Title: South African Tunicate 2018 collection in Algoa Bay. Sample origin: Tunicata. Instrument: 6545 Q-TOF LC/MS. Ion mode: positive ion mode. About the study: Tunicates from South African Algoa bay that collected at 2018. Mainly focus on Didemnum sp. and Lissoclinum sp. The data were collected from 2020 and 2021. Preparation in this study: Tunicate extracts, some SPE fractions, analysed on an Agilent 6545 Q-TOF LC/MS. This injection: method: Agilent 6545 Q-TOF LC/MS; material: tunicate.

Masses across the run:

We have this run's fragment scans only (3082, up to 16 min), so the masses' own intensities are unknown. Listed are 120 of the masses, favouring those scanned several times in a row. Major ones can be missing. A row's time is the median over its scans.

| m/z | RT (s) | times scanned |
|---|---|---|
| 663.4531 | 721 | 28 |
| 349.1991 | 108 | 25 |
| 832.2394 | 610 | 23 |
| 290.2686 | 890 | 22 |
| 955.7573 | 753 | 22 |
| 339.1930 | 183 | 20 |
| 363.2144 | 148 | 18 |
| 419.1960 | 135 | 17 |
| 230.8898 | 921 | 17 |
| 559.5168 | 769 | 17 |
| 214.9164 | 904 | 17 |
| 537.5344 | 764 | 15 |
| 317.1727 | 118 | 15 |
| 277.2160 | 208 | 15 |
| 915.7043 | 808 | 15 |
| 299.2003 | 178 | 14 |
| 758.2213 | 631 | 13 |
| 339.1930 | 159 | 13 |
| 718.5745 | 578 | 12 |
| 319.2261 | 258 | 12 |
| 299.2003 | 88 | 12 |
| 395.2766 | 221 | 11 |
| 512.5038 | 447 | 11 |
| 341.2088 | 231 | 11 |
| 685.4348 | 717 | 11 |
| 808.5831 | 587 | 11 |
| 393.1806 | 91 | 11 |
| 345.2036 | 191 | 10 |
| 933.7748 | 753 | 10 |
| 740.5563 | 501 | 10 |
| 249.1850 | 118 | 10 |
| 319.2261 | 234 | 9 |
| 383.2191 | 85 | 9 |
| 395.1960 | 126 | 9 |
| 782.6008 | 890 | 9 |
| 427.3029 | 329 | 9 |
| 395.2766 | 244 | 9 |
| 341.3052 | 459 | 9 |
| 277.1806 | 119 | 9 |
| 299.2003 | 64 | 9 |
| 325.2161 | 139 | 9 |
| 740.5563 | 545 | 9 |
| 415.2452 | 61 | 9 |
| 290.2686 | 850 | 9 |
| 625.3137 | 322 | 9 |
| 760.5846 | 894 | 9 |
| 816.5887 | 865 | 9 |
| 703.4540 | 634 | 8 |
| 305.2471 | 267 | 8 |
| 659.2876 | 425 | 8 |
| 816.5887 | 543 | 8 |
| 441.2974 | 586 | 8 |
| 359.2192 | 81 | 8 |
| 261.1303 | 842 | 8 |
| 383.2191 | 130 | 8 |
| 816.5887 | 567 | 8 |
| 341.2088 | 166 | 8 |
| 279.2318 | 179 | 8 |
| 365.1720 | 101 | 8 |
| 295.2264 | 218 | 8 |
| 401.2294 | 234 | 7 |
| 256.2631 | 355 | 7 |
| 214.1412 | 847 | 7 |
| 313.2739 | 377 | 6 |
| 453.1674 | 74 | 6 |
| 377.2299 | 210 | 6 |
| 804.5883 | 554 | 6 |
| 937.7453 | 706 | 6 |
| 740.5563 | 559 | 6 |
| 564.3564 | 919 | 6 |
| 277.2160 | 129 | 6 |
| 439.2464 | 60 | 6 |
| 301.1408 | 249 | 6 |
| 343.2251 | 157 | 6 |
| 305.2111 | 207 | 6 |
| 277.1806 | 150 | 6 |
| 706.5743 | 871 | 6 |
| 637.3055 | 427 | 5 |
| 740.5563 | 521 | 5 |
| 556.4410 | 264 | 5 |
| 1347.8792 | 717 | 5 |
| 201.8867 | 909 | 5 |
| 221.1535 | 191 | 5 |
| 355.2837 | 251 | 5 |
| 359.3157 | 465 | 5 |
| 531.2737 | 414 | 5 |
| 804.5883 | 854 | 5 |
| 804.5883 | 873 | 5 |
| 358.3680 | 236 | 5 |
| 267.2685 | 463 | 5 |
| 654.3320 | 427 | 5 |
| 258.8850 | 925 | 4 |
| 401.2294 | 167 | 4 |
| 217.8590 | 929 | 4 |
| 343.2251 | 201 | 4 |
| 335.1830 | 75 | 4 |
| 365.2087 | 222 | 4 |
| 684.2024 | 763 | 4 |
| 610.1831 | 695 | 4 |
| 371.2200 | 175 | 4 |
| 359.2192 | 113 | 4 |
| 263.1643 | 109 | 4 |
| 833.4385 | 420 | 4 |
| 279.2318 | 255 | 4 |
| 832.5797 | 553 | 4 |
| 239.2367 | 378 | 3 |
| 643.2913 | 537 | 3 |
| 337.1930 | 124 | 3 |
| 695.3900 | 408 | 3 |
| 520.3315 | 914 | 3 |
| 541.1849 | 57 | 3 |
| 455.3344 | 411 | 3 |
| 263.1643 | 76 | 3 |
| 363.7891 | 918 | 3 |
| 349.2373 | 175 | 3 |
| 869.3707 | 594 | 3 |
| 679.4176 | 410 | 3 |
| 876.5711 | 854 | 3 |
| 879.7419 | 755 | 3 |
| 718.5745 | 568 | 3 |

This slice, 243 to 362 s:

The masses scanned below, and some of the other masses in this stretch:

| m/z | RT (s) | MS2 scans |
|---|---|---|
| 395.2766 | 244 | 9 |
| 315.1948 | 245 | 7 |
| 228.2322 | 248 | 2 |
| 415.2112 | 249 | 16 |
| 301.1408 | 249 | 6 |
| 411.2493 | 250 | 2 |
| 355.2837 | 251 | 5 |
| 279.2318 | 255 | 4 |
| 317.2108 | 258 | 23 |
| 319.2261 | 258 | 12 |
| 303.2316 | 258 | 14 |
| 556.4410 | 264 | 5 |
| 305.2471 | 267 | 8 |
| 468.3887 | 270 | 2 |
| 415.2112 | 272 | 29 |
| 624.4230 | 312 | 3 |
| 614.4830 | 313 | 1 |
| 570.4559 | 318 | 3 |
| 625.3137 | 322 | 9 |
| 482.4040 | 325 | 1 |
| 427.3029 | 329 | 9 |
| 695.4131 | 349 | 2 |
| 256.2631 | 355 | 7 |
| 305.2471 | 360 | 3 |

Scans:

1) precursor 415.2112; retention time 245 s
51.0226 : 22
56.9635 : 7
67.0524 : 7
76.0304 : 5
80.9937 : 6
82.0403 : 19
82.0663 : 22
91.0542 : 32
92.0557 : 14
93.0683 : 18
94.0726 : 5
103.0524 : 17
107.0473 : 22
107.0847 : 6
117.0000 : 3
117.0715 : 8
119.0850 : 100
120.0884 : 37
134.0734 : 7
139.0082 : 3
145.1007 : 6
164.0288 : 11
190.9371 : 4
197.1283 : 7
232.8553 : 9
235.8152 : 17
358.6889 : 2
The ion is C24H31O6+. Estimated probability 0.95.
Peak assignments: 51.0226 C4H3+; 91.0542 C7H7+; 107.0847 C8H11+; 119.0850 C9H11+; 145.1007 C11H13+

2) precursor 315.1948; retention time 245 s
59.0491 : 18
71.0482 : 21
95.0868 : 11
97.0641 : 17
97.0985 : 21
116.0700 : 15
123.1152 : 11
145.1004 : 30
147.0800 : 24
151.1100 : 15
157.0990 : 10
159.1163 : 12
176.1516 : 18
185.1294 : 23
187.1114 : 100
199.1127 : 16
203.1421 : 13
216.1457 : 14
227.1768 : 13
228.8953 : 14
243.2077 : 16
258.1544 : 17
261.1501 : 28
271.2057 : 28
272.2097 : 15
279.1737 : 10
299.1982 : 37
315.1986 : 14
Likely formula C20H26O3 ([M+H]+, ion C20H27O3+). Estimated probability 0.80.
Structure candidates for C20H26O3 [M+H]+, most likely first: CC(C)c1ccc2c(c1)C(=O)CC1C(C)(C(=O)O)CCCC21C 21%; Taxodione, CC(C)C1=CC2=CC(=O)C3C(C)(C)CCCC3(C)C2=C(O)C1=O 4%; CC(C)C1=CC(O)=C2C(=CC(=O)C3C(C)(C)CCCC23C)C1=O 4%; none of these 71%
Peak assignments: 59.0491 C3H7O+; 71.0482 C4H7O+; 97.0641 C6H9O+; 145.1004 C11H13+; 147.0800 C10H11O+; 159.1163 C12H15+; 187.1114 C13H15O+; 199.1127 C14H15O+; 203.1421 C14H19O+; 271.2057 C19H27O+ (CO2 lost); 279.1737 C20H23O+ (2 H2O lost); 315.1986 precursor

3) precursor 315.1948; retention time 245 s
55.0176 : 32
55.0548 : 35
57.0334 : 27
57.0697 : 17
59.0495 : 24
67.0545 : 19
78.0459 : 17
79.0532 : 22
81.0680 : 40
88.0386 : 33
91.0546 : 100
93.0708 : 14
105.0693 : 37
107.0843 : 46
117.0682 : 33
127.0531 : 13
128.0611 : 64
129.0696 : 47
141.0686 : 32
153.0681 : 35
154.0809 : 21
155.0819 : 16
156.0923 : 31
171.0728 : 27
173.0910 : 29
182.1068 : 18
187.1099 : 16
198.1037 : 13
The ion is C20H27O3+. Estimated probability 0.99.
Peak assignments: 55.0176 C3H3O+; 55.0548 C4H7+; 57.0334 C3H5O+; 57.0697 C4H9+; 59.0495 C3H7O+; 67.0545 C5H7+; 78.0459 C6H6+•; 79.0532 C6H7+; 91.0546 C7H7+; 93.0708 C7H9+; 105.0693 C8H9+; 128.0611 C10H8+•; 129.0696 C10H9+; 156.0923 C12H12+•; 198.1037 C14H14O+•

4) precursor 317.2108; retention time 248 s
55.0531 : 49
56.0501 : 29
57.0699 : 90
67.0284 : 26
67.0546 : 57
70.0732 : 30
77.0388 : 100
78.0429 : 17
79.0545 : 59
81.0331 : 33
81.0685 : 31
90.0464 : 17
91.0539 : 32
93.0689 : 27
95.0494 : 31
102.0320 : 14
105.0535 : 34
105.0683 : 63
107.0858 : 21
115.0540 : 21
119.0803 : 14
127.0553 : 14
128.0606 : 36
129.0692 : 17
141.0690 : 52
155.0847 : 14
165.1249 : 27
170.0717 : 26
The ion is C20H29O3+. Estimated probability 0.99.
Structure candidates, most likely first: Prostaglandin H2, CCCCCC(O)C=CC1C2CC(OO2)C1CC=CCCCC(=O)O as [M+H-2H2O]+ 5%; 15-deoxy-PGJ2, CCCCCC=CC=C1C(=O)C=CC1CC=CCCCC(=O)O as [M+H]+ 4%; PGI2, CCCCCC(O)C=CC1C(O)CC2OC(=CCCCC(=O)O)CC21 as [M+H-2H2O]+ 3%; none of these 88%
Peak assignments: 57.0699 C4H9+; 67.0546 C5H7+; 77.0388 C6H5+; 79.0545 C6H7+; 81.0331 C5H5O+; 90.0464 C7H6+•; 91.0539 C7H7+; 93.0689 C7H9+; 95.0494 C6H7O+; 107.0858 C8H11+; 115.0540 C9H7+; 129.0692 C10H9+; 141.0690 C11H9+; 155.0847 C12H11+; 170.0717 C12H10O+•

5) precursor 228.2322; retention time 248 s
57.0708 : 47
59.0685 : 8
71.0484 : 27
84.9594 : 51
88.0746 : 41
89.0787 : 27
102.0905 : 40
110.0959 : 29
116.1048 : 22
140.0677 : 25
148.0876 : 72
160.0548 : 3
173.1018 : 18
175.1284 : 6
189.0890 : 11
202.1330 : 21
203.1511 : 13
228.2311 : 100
Likely formula C14H29NO ([M+H]+, ion C14H30NO+).

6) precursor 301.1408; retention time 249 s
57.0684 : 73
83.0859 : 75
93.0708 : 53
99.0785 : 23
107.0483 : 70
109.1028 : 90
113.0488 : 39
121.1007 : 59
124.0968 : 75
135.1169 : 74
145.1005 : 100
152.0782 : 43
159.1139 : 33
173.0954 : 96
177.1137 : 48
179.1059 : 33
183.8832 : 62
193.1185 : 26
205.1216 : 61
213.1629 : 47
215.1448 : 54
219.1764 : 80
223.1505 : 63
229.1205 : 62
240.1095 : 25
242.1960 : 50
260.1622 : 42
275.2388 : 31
Ion formula probably C16H22NaO4+.

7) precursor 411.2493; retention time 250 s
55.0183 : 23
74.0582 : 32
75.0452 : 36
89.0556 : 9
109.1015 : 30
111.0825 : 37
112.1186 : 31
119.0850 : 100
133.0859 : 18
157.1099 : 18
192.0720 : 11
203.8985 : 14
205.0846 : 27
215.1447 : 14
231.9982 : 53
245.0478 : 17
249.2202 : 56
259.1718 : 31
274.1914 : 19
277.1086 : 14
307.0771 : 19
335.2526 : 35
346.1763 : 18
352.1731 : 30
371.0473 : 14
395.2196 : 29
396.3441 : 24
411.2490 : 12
Ion formula probably C24H36NaO4+. This scan alone may not settle the call.

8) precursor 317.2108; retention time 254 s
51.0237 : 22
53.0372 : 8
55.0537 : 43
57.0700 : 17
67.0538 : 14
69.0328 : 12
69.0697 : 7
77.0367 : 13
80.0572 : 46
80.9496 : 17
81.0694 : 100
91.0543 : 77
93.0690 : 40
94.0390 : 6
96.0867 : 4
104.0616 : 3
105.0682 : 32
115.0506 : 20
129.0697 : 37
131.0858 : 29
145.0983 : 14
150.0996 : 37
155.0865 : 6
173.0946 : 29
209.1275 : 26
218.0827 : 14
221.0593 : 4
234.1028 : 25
The ion is C20H29O3+. Estimated probability 0.99.
Peak assignments: 51.0237 C4H3+; 55.0537 C4H7+; 57.0700 C4H9+; 67.0538 C5H7+; 69.0328 C4H5O+; 69.0697 C5H9+; 81.0694 C6H9+; 91.0543 C7H7+; 93.0690 C7H9+; 129.0697 C10H9+; 131.0858 C10H11+

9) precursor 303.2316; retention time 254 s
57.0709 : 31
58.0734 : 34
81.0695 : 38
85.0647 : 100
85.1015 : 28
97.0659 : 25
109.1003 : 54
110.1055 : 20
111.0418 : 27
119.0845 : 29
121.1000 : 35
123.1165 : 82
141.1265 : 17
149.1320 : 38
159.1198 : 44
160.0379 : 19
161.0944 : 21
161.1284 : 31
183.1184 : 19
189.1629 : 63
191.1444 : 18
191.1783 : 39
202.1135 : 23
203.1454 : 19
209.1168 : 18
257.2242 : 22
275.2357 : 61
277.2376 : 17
The ion is C20H31O2+. Estimated probability 1.00. Likely class: Prenol lipids.
Structure candidates for C20H30O2 [M+H]+, most likely first: peretinoin, CC(C)=CCCC(C)=CCCC(C)=CC=CC(C)=CC(=O)O 8%; (5xi,9xi,13alpha)-Pimara-7,15-dien-18-oic acid, C=CC1(C)CCC2C(=CCC3C(C)(C(=O)O)CCCC23C)C1 5%; none of these 87%
Peak assignments: 81.0695 C6H9+; 85.0647 C5H9O+; 85.1015 C6H13+; 109.1003 C8H13+; 119.0845 C9H11+; 123.1165 C9H15+; 141.1265 C9H17O+; 149.1320 C11H17+; 189.1629 C14H21+; 191.1783 C14H23+; 275.2357 C19H31O+ (CO lost)

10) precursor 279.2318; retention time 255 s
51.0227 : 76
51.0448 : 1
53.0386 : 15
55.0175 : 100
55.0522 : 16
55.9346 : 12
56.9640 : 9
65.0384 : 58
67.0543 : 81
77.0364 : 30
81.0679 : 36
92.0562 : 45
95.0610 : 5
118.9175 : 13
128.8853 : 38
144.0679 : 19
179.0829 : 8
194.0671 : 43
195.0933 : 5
The ion is C18H31O2+. Estimated probability 0.91.
Peak assignments: 51.0227 C4H3+; 53.0386 C4H5+; 55.0175 C3H3O+; 65.0384 C5H5+; 67.0543 C5H7+

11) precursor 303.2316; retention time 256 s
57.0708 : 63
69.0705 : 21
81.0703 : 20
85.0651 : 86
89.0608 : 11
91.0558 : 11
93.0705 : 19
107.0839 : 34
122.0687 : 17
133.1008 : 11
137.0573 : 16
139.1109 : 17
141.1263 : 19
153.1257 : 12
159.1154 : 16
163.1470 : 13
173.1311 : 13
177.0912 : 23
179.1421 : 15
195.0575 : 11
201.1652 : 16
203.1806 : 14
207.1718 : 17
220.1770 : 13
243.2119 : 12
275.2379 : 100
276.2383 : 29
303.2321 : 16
The ion is C20H31O2+. Estimated probability 0.96.
Peak assignments: 57.0708 C4H9+; 69.0705 C5H9+; 81.0703 C6H9+; 85.0651 C5H9O+; 93.0705 C7H9+; 133.1008 C10H13+; 139.1109 C9H15O+; 141.1263 C9H17O+; 177.0912 C11H13O2+; 179.1421 C12H19O+; 243.2119 C18H27+ (C2H4O2 lost); 275.2379 C19H31O+ (CO lost); 303.2321 precursor

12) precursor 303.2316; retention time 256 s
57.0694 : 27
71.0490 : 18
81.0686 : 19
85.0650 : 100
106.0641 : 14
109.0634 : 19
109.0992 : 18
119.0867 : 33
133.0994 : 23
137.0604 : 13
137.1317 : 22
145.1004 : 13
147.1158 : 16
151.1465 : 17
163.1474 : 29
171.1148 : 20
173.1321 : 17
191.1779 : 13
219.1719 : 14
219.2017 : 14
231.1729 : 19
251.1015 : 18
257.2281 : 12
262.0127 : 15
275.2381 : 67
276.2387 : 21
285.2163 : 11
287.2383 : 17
The ion is C20H31O2+. Estimated probability 1.00.
Peak assignments: 57.0694 C4H9+; 71.0490 C4H7O+; 85.0650 C5H9O+; 137.0604 C8H9O2+; 137.1317 C10H17+; 145.1004 C11H13+; 147.1158 C11H15+; 163.1474 C12H19+; 173.1321 C13H17+; 231.1729 C16H23O+ (C4H8O lost); 275.2381 C19H31O+ (CO lost)

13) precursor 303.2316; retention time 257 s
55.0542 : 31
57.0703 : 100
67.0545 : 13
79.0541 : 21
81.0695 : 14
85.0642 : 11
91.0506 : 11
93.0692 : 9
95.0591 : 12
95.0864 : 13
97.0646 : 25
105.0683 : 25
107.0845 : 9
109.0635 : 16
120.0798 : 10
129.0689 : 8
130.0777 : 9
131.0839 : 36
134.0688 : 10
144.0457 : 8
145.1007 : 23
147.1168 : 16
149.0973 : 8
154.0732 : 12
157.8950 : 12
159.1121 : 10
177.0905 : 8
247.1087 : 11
The ion is C20H31O2+. Estimated probability 1.00.
Peak assignments: 55.0542 C4H7+; 57.0703 C4H9+; 67.0545 C5H7+; 79.0541 C6H7+; 81.0695 C6H9+; 85.0642 C5H9O+; 93.0692 C7H9+; 95.0864 C7H11+; 97.0646 C6H9O+; 107.0845 C8H11+; 129.0689 C10H9+; 145.1007 C11H13+; 147.1168 C11H15+; 177.0905 C11H13O2+

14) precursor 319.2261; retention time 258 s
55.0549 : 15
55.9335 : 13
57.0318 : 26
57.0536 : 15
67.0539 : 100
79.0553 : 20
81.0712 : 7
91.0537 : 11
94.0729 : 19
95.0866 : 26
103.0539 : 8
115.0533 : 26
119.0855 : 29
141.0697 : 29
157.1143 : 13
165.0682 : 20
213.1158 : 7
The ion is C20H31O3+. Estimated probability 0.91.
Peak assignments: 55.0549 C4H7+; 67.0539 C5H7+; 91.0537 C7H7+; 103.0539 C8H7+; 115.0533 C9H7+; 119.0855 C9H11+; 141.0697 C11H9+

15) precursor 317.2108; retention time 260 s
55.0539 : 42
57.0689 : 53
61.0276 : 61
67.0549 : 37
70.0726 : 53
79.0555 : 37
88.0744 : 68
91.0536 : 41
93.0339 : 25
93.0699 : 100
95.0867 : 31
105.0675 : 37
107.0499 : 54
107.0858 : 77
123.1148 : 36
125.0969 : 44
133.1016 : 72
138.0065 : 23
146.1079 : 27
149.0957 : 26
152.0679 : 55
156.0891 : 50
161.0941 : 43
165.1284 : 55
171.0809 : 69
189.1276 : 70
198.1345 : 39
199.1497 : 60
The ion is C20H29O3+. Estimated probability 0.98.
Structure candidates, most likely first: Petasin, C=C(C)C1CC2(C)C(=CC1=O)CCC(OC(=O)C(C)=CC)C2C as [M+H]+ 9%; PGI2, CCCCCC(O)C=CC1C(O)CC2OC(=CCCCC(=O)O)CC21 as [M+H-2H2O]+ 4%; none of these 87%
Peak assignments: 55.0539 C4H7+; 57.0689 C4H9+; 61.0276 C2H5O2+; 67.0549 C5H7+; 91.0536 C7H7+; 93.0339 C6H5O+; 93.0699 C7H9+; 107.0499 C7H7O+; 107.0858 C8H11+; 125.0969 C8H13O+; 133.1016 C10H13+; 146.1079 C11H14+•; 149.0957 C10H13O+; 171.0809 C12H11O+; 189.1276 C13H17O+

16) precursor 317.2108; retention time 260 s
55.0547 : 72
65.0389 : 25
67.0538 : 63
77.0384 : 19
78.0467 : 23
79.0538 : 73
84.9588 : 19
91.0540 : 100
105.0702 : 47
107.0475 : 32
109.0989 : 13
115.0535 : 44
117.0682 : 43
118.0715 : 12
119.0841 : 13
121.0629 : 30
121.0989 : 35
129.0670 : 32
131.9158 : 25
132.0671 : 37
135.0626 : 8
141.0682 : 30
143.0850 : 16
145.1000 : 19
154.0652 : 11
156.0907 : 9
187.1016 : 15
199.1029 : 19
The ion is C20H29O3+. Estimated probability 1.00.
Structure candidates, most likely first: 15-deoxy-PGJ2, CCCCCC=CC=C1C(=O)C=CC1CC=CCCCC(=O)O as [M+H]+ 19%; PGI2, CCCCCC(O)C=CC1C(O)CC2OC(=CCCCC(=O)O)CC21 as [M+H-2H2O]+ 7%; 12-deoxy-J2-IsoP, CCCCCC=CCC=CC=C1C(=O)C=CC1CCCC(=O)O as [M+H]+ 3%; none of these 71%
Peak assignments: 55.0547 C4H7+; 65.0389 C5H5+; 67.0538 C5H7+; 77.0384 C6H5+; 78.0467 C6H6+•; 79.0538 C6H7+; 91.0540 C7H7+; 105.0702 C8H9+; 115.0535 C9H7+; 143.0850 C11H11+

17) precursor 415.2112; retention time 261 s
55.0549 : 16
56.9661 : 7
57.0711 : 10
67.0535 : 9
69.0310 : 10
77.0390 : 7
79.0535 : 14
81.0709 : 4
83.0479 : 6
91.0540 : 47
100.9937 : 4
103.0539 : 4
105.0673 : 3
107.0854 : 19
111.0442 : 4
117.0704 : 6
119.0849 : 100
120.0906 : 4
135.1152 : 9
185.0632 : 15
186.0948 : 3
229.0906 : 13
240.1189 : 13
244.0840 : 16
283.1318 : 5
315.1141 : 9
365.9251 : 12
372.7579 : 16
The ion is C24H31O6+. Estimated probability 0.99.
Peak assignments: 55.0549 C4H7+; 67.0535 C5H7+; 77.0390 C6H5+; 79.0535 C6H7+; 91.0540 C7H7+; 103.0539 C8H7+; 107.0854 C8H11+; 111.0442 C6H7O2+; 117.0704 C9H9+; 119.0849 C9H11+; 283.1318 C18H19O3+

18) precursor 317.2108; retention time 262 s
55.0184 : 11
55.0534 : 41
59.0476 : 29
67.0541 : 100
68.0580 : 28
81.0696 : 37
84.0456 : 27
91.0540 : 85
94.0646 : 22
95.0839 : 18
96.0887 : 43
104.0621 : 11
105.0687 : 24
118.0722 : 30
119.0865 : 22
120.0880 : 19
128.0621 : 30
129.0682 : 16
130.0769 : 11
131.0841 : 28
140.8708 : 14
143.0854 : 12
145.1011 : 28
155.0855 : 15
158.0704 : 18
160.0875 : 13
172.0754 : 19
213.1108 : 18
The ion is C20H29O3+. Estimated probability 1.00.
Structure candidates, most likely first: PGI2, CCCCCC(O)C=CC1C(O)CC2OC(=CCCCC(=O)O)CC21 as [M+H-2H2O]+ 16%; PGD2 (LMFA03010004), CCCCCC(O)C=CC1C(=O)CC(O)C1CC=CCCCC(=O)O as [M+H-2H2O]+ 6%; 15-deoxy-PGJ2, CCCCCC=CC=C1C(=O)C=CC1CC=CCCCC(=O)O as [M+H]+ 4%; none of these 74%
Peak assignments: 55.0184 C3H3O+; 55.0534 C4H7+; 67.0541 C5H7+; 81.0696 C6H9+; 91.0540 C7H7+; 104.0621 C8H8+•; 128.0621 C10H8+•; 130.0769 C10H10+•; 143.0854 C11H11+; 145.1011 C11H13+; 155.0855 C12H11+; 160.0875 C11H12O+•

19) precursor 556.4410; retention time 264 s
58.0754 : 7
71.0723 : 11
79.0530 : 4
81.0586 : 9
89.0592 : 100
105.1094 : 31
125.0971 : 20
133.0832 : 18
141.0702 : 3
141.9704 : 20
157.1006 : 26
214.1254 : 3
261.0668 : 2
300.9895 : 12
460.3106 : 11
Likely formula C28H58O9 ([M+NH4]+, ion C28H62NO9+). Estimated probability 0.95. Likely class: Organooxygen compounds.
Structure candidates for C28H58O9 [M+NH4]+, most likely first: Octaethylene glycol monododecyl ether, CCCCCCCCCCCCOCCOCCOCCOCCOCCOCCOCCOCCO 45%; CCCCCCOCCOCCOCCOCCOCCOCCOCCOCCOCCCCCC 3%; none of these 52%
Peak assignments: 89.0592 C4H9O2+; 157.1006 C12H13+

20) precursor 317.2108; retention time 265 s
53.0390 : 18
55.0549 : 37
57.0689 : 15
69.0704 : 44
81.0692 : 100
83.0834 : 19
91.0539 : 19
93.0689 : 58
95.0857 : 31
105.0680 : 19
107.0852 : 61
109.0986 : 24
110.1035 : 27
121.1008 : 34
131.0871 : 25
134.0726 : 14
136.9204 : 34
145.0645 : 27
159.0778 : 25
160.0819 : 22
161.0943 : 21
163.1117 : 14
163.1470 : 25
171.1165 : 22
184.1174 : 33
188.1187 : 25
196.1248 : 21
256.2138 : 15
The ion is C20H29O3+. Estimated probability 0.99.
Structure candidates for C20H28O3 [M+H]+, most likely first: 5,6-epoxyretinoate, CC(C=CC12OC1(C)CCCC2(C)C)=CC=CC(C)=CC(=O)O 9%; hydroxyretinoate, CC(C=CC1=C(C)C(O)CCC1(C)C)=CC=CC(C)=CC(=O)O 4%; none of these 87%
Peak assignments: 53.0390 C4H5+; 55.0549 C4H7+; 57.0689 C4H9+; 69.0704 C5H9+; 81.0692 C6H9+; 91.0539 C7H7+; 93.0689 C7H9+; 95.0857 C7H11+; 107.0852 C8H11+; 121.1008 C9H13+; 134.0726 C9H10O+•; 145.0645 C10H9O+; 163.1117 C11H15O+; 163.1470 C12H19+; 171.1165 C13H15+; 188.1187 C13H16O+•; 196.1248 C15H16+•

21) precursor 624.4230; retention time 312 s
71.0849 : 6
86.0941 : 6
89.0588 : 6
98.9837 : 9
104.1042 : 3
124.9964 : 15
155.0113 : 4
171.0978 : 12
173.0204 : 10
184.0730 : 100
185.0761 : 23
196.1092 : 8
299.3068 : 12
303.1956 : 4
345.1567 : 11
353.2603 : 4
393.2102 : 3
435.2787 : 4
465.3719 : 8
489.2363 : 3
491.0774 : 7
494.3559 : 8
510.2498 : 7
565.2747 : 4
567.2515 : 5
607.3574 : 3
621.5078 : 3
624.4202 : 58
A weak lead: PC 23:0;O, C31H62NO9P, [M+H]+. Estimated probability 0.57.
Peak assignments: 71.0849 C5H11+; 98.9837 H4O4P+; 173.0204 C3H10O6P+; 184.0730 C5H15NO4P+; 196.1092 C7H19NO3P+; 465.3719 C25H54O5P+; 624.4202 precursor

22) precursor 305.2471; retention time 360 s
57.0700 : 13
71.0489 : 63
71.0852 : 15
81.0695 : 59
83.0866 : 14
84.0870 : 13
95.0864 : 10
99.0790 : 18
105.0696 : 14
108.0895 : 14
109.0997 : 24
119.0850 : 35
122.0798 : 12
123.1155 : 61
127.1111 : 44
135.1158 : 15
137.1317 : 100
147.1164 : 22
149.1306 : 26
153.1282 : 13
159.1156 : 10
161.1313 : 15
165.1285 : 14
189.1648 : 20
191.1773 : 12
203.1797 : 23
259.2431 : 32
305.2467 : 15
The ion is C20H33O2+. Estimated probability 1.00.
Structure candidates for C20H32O2 [M+H]+, most likely first: C=C1CCC2C(C)(C)CCCC2(C)C1CCC(C)=COC=O 10%; none of these 90%
Peak assignments: 57.0700 C4H9+; 71.0489 C4H7O+; 71.0852 C5H11+; 81.0695 C6H9+; 95.0864 C7H11+; 105.0696 C8H9+; 119.0850 C9H11+; 127.1111 C8H15O+; 135.1158 C10H15+; 137.1317 C10H17+; 147.1164 C11H15+; 153.1282 C10H17O+; 203.1797 C15H23+; 259.2431 C19H31+ (CH2O2 lost); 305.2467 precursor

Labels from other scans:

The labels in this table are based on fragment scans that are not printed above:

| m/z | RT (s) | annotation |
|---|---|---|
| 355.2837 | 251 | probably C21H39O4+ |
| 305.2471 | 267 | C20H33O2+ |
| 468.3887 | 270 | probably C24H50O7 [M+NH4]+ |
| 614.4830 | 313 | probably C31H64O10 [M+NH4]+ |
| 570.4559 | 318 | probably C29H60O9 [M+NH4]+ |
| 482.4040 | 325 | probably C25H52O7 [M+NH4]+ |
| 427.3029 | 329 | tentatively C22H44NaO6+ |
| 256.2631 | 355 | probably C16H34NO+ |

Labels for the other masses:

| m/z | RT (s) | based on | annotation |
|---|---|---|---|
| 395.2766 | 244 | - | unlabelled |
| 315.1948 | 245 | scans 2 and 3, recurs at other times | probably C20H26O3 [M+H]+ (perhaps background, or a peak's tail) |
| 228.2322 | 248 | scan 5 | probably C14H29NO [M+H]+ |
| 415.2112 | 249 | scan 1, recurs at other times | C24H31O6+ (perhaps background, or a peak's tail) |
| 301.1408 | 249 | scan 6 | tentatively C16H22NaO4+ |
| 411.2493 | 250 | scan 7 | tentatively C24H36NaO4+ |
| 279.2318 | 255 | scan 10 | C18H31O2+ |
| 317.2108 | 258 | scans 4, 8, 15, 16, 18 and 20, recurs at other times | C20H29O3+ (perhaps background, or a peak's tail) |
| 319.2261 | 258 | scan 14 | C20H31O3+ |
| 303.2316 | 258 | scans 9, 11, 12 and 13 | C20H31O2+ |
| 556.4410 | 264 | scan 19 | probably C28H58O9 [M+NH4]+ |
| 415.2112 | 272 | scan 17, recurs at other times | C24H31O6+ (perhaps background, or a peak's tail) |
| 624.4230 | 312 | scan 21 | tentatively PC 23:0;O, C31H62NO9P [M+H]+ |
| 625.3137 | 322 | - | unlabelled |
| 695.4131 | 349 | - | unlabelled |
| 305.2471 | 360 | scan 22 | C20H33O2+ |